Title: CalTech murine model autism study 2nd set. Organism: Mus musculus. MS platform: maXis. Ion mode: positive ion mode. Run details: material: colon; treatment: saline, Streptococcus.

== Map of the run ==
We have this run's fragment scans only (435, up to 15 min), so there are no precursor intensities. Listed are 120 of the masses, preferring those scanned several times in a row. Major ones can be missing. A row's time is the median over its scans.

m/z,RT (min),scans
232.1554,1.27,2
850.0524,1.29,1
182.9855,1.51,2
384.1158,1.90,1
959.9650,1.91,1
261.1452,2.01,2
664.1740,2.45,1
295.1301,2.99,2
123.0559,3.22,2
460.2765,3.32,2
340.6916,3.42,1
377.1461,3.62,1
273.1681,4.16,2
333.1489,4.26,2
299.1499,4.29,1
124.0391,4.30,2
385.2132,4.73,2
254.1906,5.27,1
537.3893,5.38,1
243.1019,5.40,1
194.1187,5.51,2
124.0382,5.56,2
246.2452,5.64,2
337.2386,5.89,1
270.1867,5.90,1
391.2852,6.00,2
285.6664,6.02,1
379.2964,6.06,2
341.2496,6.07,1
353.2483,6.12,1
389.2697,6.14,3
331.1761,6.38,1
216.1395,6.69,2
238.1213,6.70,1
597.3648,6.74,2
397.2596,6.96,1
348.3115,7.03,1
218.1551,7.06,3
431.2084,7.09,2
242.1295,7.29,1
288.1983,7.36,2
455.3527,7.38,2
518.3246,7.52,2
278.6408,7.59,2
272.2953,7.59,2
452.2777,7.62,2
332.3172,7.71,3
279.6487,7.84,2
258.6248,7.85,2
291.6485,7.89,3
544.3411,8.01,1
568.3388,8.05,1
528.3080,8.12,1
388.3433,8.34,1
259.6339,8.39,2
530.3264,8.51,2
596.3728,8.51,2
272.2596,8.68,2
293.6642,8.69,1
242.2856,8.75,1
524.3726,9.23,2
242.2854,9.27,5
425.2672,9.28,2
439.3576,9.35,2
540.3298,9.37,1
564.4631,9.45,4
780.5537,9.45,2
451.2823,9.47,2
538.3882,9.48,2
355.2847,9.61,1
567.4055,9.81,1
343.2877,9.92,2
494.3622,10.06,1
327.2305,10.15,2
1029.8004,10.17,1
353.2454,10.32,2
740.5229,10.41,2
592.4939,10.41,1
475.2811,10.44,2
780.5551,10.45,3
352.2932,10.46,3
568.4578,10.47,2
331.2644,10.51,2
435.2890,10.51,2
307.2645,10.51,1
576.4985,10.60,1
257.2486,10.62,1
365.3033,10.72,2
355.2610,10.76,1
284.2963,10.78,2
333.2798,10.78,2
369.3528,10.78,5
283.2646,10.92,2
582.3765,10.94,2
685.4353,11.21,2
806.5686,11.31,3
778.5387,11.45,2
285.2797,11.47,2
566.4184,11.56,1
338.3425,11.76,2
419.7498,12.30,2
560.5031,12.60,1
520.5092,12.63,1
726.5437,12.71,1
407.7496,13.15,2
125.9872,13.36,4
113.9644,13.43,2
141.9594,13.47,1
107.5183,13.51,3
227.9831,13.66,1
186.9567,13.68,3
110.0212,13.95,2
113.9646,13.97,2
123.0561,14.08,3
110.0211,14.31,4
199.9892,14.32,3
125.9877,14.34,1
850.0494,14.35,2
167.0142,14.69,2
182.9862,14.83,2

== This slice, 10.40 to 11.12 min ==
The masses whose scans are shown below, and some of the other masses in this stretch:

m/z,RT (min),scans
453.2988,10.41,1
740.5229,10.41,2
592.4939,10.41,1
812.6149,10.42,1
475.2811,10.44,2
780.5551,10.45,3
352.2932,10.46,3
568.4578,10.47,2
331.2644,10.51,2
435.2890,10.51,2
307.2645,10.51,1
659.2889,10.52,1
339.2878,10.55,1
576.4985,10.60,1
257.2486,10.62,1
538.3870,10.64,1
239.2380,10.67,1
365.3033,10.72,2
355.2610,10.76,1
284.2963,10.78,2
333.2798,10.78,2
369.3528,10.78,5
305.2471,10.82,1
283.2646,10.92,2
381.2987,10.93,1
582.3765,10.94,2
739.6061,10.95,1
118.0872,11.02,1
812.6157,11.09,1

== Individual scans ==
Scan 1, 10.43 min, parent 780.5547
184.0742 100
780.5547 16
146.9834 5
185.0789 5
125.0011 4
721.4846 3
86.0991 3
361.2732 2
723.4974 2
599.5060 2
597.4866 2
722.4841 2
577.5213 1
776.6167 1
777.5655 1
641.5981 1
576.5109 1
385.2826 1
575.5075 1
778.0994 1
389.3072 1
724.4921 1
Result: Ion C44H79NO8P+, likely [M+H]+ of C44H78NO8P; structure open. (p = 0.97). Class: Glycerophospholipids.
Annotated peaks:
  780.5547 C44H79NO8P+ precursor
  184.0742 C5H15NO4P+
  125.0011 C2H6O4P+

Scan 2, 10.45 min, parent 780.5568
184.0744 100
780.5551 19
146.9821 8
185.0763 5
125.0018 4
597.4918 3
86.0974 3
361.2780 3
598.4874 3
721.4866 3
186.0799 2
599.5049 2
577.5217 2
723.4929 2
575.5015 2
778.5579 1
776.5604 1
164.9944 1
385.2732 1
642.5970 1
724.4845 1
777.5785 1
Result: Ion C44H79NO8P+, likely [M+H]+ of C44H78NO8P; structure open. (p = 0.96). Class: Glycerophospholipids.
Annotated peaks:
  780.5551 C44H79NO8P+ precursor
  184.0744 C5H15NO4P+
  125.0018 C2H6O4P+

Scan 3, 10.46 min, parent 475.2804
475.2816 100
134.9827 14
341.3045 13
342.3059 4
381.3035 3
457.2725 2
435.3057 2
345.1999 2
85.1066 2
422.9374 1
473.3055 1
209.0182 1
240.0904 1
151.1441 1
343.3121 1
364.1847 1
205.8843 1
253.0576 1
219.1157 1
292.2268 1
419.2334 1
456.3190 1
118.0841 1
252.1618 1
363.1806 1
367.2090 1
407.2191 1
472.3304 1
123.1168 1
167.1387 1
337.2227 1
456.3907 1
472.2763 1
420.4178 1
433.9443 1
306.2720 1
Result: [M+Na]+ of C22H45O7P; probably CCCCCCCCCCCCCCCCCC(=O)OCC(O)COP(=O)(O)OC or a near isomer. (p = 0.73). Class: Glycerophospholipids.
Annotated peaks:
  475.2816 C22H45NaO7P+ precursor
  457.2725 C22H43NaO6P+ (loss of H2O)
  407.2191 C17H37NaO7P+ (loss of C5H8)
  341.3045 C21H41O3+ (loss of CH4NaO4P)
  209.0182 C4H11NaO6P+
  134.9827 CH5NaO4P+
  123.1168 C9H15+

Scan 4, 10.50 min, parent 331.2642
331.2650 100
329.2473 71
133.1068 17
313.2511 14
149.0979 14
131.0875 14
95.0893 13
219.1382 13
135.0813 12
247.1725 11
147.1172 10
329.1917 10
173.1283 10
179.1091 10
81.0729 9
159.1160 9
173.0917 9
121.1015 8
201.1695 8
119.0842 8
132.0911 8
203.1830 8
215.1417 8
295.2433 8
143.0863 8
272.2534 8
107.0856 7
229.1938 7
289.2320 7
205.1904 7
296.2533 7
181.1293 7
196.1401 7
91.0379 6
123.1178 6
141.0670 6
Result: Composition C22H35O2+; not identified further.

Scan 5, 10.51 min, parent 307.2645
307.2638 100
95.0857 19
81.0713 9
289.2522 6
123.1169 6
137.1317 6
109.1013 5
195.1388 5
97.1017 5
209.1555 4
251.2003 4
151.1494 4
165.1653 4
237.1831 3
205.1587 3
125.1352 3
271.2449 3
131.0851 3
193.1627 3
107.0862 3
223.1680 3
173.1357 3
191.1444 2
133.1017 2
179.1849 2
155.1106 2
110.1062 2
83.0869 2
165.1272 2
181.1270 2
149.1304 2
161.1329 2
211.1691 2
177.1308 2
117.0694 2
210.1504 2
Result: Ion C20H35O2+, likely [M+H]+ of C20H34O2; structure open. (p = 0.78).
Annotated peaks:
  307.2638 C20H35O2+ precursor
  289.2522 C20H33O+ (loss of H2O)
  271.2449 C20H31+ (loss of 2 H2O)
  251.2003 C16H27O2+ (loss of C4H8)
  211.1691 C13H23O2+ (loss of C7H12)
  209.1555 C13H21O2+ (loss of C7H14)
  205.1587 C14H21O+ (loss of C6H14O)
  195.1388 C12H19O2+ (loss of C8H16)
  191.1444 C13H19O+ (loss of C7H16O)
  165.1653 C12H21+ (loss of C8H14O2)
  165.1272 C11H17O+ (loss of C9H18O)
  161.1329 C12H17+ (loss of C8H18O2)
  151.1494 C11H19+ (loss of C9H16O2)
  133.1017 C10H13+ (loss of C10H22O2)
  131.0851 C10H11+
  123.1169 C9H15+ (loss of C11H20O2)
  117.0694 C9H9+
  109.1013 C8H13+ (loss of C12H22O2)
  107.0862 C8H11+
  97.1017 C7H13+
  95.0857 C7H11+
  83.0869 C6H11+
  81.0713 C6H9+

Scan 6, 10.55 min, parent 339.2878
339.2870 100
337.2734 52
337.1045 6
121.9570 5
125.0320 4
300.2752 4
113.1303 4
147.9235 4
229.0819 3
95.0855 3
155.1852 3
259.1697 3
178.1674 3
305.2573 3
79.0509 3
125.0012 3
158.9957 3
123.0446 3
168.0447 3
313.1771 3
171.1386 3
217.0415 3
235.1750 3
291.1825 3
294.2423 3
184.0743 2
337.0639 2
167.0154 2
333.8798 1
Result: Ranked ion formulas (unconfirmed): C21H39O3+, score 0.08. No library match.

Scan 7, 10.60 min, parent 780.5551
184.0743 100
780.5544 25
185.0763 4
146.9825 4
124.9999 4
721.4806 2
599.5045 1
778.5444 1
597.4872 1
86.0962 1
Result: Ion C44H79NO8P+, likely [M+H]+ of C44H78NO8P; structure open. (p = 0.99). Class: Glycerophospholipids.
Annotated peaks:
  780.5544 C44H79NO8P+ precursor
  184.0743 C5H15NO4P+

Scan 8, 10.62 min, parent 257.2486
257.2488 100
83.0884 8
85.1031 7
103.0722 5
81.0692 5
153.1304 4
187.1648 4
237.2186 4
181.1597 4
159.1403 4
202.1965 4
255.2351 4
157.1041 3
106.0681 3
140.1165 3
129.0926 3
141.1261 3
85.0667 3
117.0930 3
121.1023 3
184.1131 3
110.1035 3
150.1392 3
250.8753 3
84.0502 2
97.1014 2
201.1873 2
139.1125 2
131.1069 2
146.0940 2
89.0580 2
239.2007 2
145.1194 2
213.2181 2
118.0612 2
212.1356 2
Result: Tentative composition C16H33O2+.

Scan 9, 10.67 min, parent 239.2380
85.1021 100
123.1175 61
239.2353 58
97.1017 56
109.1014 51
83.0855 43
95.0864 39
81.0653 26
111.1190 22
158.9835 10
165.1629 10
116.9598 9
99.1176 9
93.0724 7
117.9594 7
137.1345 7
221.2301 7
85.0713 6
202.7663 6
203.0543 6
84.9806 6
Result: Ranked ion formulas (unconfirmed): C16H31O+, score 0.93. Under C16H31O+: assigned ions: 137.1345 C10H17+, 123.1175 C9H15+, 109.1014 C8H13+, 99.1176 C7H15+, 97.1017 C7H13+, 95.0864 C7H11+, 85.1021 C6H13+, 83.0855 C6H11+. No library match.

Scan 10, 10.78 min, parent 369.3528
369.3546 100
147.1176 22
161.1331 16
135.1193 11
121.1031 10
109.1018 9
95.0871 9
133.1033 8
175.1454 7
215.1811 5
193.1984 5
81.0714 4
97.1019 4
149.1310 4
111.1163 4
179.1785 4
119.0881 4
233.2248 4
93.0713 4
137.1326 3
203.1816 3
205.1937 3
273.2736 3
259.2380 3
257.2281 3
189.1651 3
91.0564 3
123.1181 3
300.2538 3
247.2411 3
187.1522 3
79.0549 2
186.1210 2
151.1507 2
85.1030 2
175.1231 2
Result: Composition C27H45+; not identified further. (p = 1.00). Class: Steroids and steroid derivatives.
Structure candidates, most likely first:
  Cholesterol, CC(C)CCCC(C)C1CCC2C3CC=C4CC(O)CCC4(C)C3CCC12C as [M+H-H2O]+: 10%
  CCCCCCC(C)C1CCC2C3CC=C4CC(O)CCC4(C)C3CCC12C as [M+H-H2O]+: 5%
  CC(C)CCCC(C)C1CCC2C3CC(O)C4=CCCCC4(C)C3CCC12C as [M+H-H2O]+: 5%
  5-beta-cholestan-3-beta,6-beta-diol, CC(C)CCCC(C)C1CCC2C3CC(O)C4CC(O)CCC4(C)C3CCC12C as [M+H-2H2O]+: 4%
  something else: 76%
Annotated peaks:
  369.3546 C27H45+ precursor
  257.2281 C19H29+ (loss of C8H16)
  215.1811 C16H23+ (loss of C11H22)
  203.1816 C15H23+ (loss of C12H22)
  189.1651 C14H21+ (loss of C13H24)
  161.1331 C12H17+
  147.1176 C11H15+
  137.1326 C10H17+
  123.1181 C9H15+
  121.1031 C9H13+
  111.1163 C8H15+
  109.1018 C8H13+
  97.1019 C7H13+
  95.0871 C7H11+
  93.0713 C7H9+
  81.0714 C6H9+
  79.0549 C6H7+

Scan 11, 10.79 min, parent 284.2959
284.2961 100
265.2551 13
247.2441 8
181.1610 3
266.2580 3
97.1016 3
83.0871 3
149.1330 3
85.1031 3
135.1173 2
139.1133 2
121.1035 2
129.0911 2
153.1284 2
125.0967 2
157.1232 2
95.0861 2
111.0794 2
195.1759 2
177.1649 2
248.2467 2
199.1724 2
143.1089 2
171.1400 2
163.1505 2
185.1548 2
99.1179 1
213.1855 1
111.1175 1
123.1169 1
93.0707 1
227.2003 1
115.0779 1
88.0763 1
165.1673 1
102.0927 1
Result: Composition C18H38NO+; not identified further.

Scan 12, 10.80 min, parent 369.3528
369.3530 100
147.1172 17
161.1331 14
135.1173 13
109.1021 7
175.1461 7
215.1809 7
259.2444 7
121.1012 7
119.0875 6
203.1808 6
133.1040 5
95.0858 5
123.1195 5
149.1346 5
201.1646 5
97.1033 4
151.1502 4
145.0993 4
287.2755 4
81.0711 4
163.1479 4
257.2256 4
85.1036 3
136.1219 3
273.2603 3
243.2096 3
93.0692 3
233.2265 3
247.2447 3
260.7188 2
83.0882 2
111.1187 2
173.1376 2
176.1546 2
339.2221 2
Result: Composition C27H45+; not identified further. (p = 1.00). Class: Steroids and steroid derivatives.
Annotated peaks:
  369.3530 C27H45+ precursor
  287.2755 C21H35+ (loss of C6H10)
  273.2603 C20H33+ (loss of C7H12)
  259.2444 C19H31+ (loss of C8H14)
  247.2447 C18H31+ (loss of C9H14)
  233.2265 C17H29+ (loss of C10H16)
  215.1809 C16H23+ (loss of C11H22)
  203.1808 C15H23+ (loss of C12H22)
  201.1646 C15H21+ (loss of C12H24)
  163.1479 C12H19+
  161.1331 C12H17+
  151.1502 C11H19+
  149.1346 C11H17+
  147.1172 C11H15+
  135.1173 C10H15+
  121.1012 C9H13+
  119.0875 C9H11+
  111.1187 C8H15+
  109.1021 C8H13+
  95.0858 C7H11+
  93.0692 C7H9+
  81.0711 C6H9+

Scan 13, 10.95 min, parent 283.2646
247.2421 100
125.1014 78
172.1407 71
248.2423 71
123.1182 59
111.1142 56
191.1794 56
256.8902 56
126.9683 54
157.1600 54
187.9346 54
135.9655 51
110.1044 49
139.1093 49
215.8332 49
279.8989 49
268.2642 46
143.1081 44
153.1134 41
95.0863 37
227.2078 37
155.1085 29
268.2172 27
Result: Ion C18H35O2+, likely [M+H]+ of C18H34O2; structure open. Some main peaks are unassigned, so the spectrum may be mixed.

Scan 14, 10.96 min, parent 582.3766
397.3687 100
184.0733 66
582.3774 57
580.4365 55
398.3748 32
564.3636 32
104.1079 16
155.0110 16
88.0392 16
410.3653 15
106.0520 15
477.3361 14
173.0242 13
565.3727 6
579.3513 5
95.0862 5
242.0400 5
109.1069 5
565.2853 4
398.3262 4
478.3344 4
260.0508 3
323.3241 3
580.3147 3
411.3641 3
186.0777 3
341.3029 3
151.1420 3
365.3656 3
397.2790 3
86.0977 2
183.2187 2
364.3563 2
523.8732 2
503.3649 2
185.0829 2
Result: A weak lead: LPS 22:0, C28H56NO9P, [M+H]+. (p = 0.61).
Annotated peaks:
  582.3774 C28H57NO9P+ precursor
  477.3361 C25H50O6P+ (loss of C3H7NO3)
  410.3653 C25H48NO3+ (loss of C3H9O6P)
  398.3262 C23H44NO4+ (loss of C5H13O5P)
  397.3687 C25H49O3+ (loss of C3H8NO6P)
  184.0733 C5H15NO4P+
  155.0110 C3H8O5P+
  104.1079 C5H14NO+
  95.0862 C7H11+
  88.0392 C3H6NO2+

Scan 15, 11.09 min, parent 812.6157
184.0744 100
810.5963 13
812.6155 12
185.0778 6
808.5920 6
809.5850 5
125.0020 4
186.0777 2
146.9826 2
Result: Fragments are those of a phosphatidylcholine. Mass fits PC 38:3, C46H86NO8P, as [M+H]+.
Annotated peaks:
  812.6155 C46H87NO8P+ precursor
  184.0744 C5H15NO4P+

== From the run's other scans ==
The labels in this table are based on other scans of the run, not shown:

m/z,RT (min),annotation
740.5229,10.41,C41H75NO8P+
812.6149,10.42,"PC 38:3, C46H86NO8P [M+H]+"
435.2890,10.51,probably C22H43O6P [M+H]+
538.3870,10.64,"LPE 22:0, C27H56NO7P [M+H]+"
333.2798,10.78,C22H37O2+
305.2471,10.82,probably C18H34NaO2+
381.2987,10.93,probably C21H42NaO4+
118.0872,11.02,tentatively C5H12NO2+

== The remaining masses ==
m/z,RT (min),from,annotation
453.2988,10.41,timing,probably [M+H]+ of the molecule that gives 475.2811 (likely CCCCCCCCCCCCCCCCCC(=O)OCC(O)COP(=O)(O)OC or an isomer)
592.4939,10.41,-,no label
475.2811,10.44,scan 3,"likely CCCCCCCCCCCCCCCCCC(=O)OCC(O)COP(=O)(O)OC or an isomer, C22H45O7P [M+Na]+"
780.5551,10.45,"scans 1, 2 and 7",probably C44H78NO8P [M+H]+
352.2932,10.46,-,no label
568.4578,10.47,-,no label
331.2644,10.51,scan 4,probably C22H35O2+
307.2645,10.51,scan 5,probably C20H34O2 [M+H]+
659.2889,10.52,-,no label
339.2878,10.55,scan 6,no label
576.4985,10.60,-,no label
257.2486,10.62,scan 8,tentatively C16H33O2+
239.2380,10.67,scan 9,no label
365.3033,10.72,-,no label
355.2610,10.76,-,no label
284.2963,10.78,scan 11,probably C18H38NO+
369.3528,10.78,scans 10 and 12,C27H45+
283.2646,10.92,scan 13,probably C18H34O2 [M+H]+ (the spectrum may be mixed)
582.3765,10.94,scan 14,"tentatively LPS 22:0, C28H56NO9P [M+H]+"
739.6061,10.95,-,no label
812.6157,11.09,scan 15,"PC 38:3, C46H86NO8P [M+H]+"

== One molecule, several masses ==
- At 10.44 min, 2 masses probably come from one molecule, likely CCCCCCCCCCCCCCCCCC(=O)OCC(O)COP(=O)(O)OC or an isomer (C22H45O7P): 475.2811 [M+Na]+ and 453.2988 [M+H]+.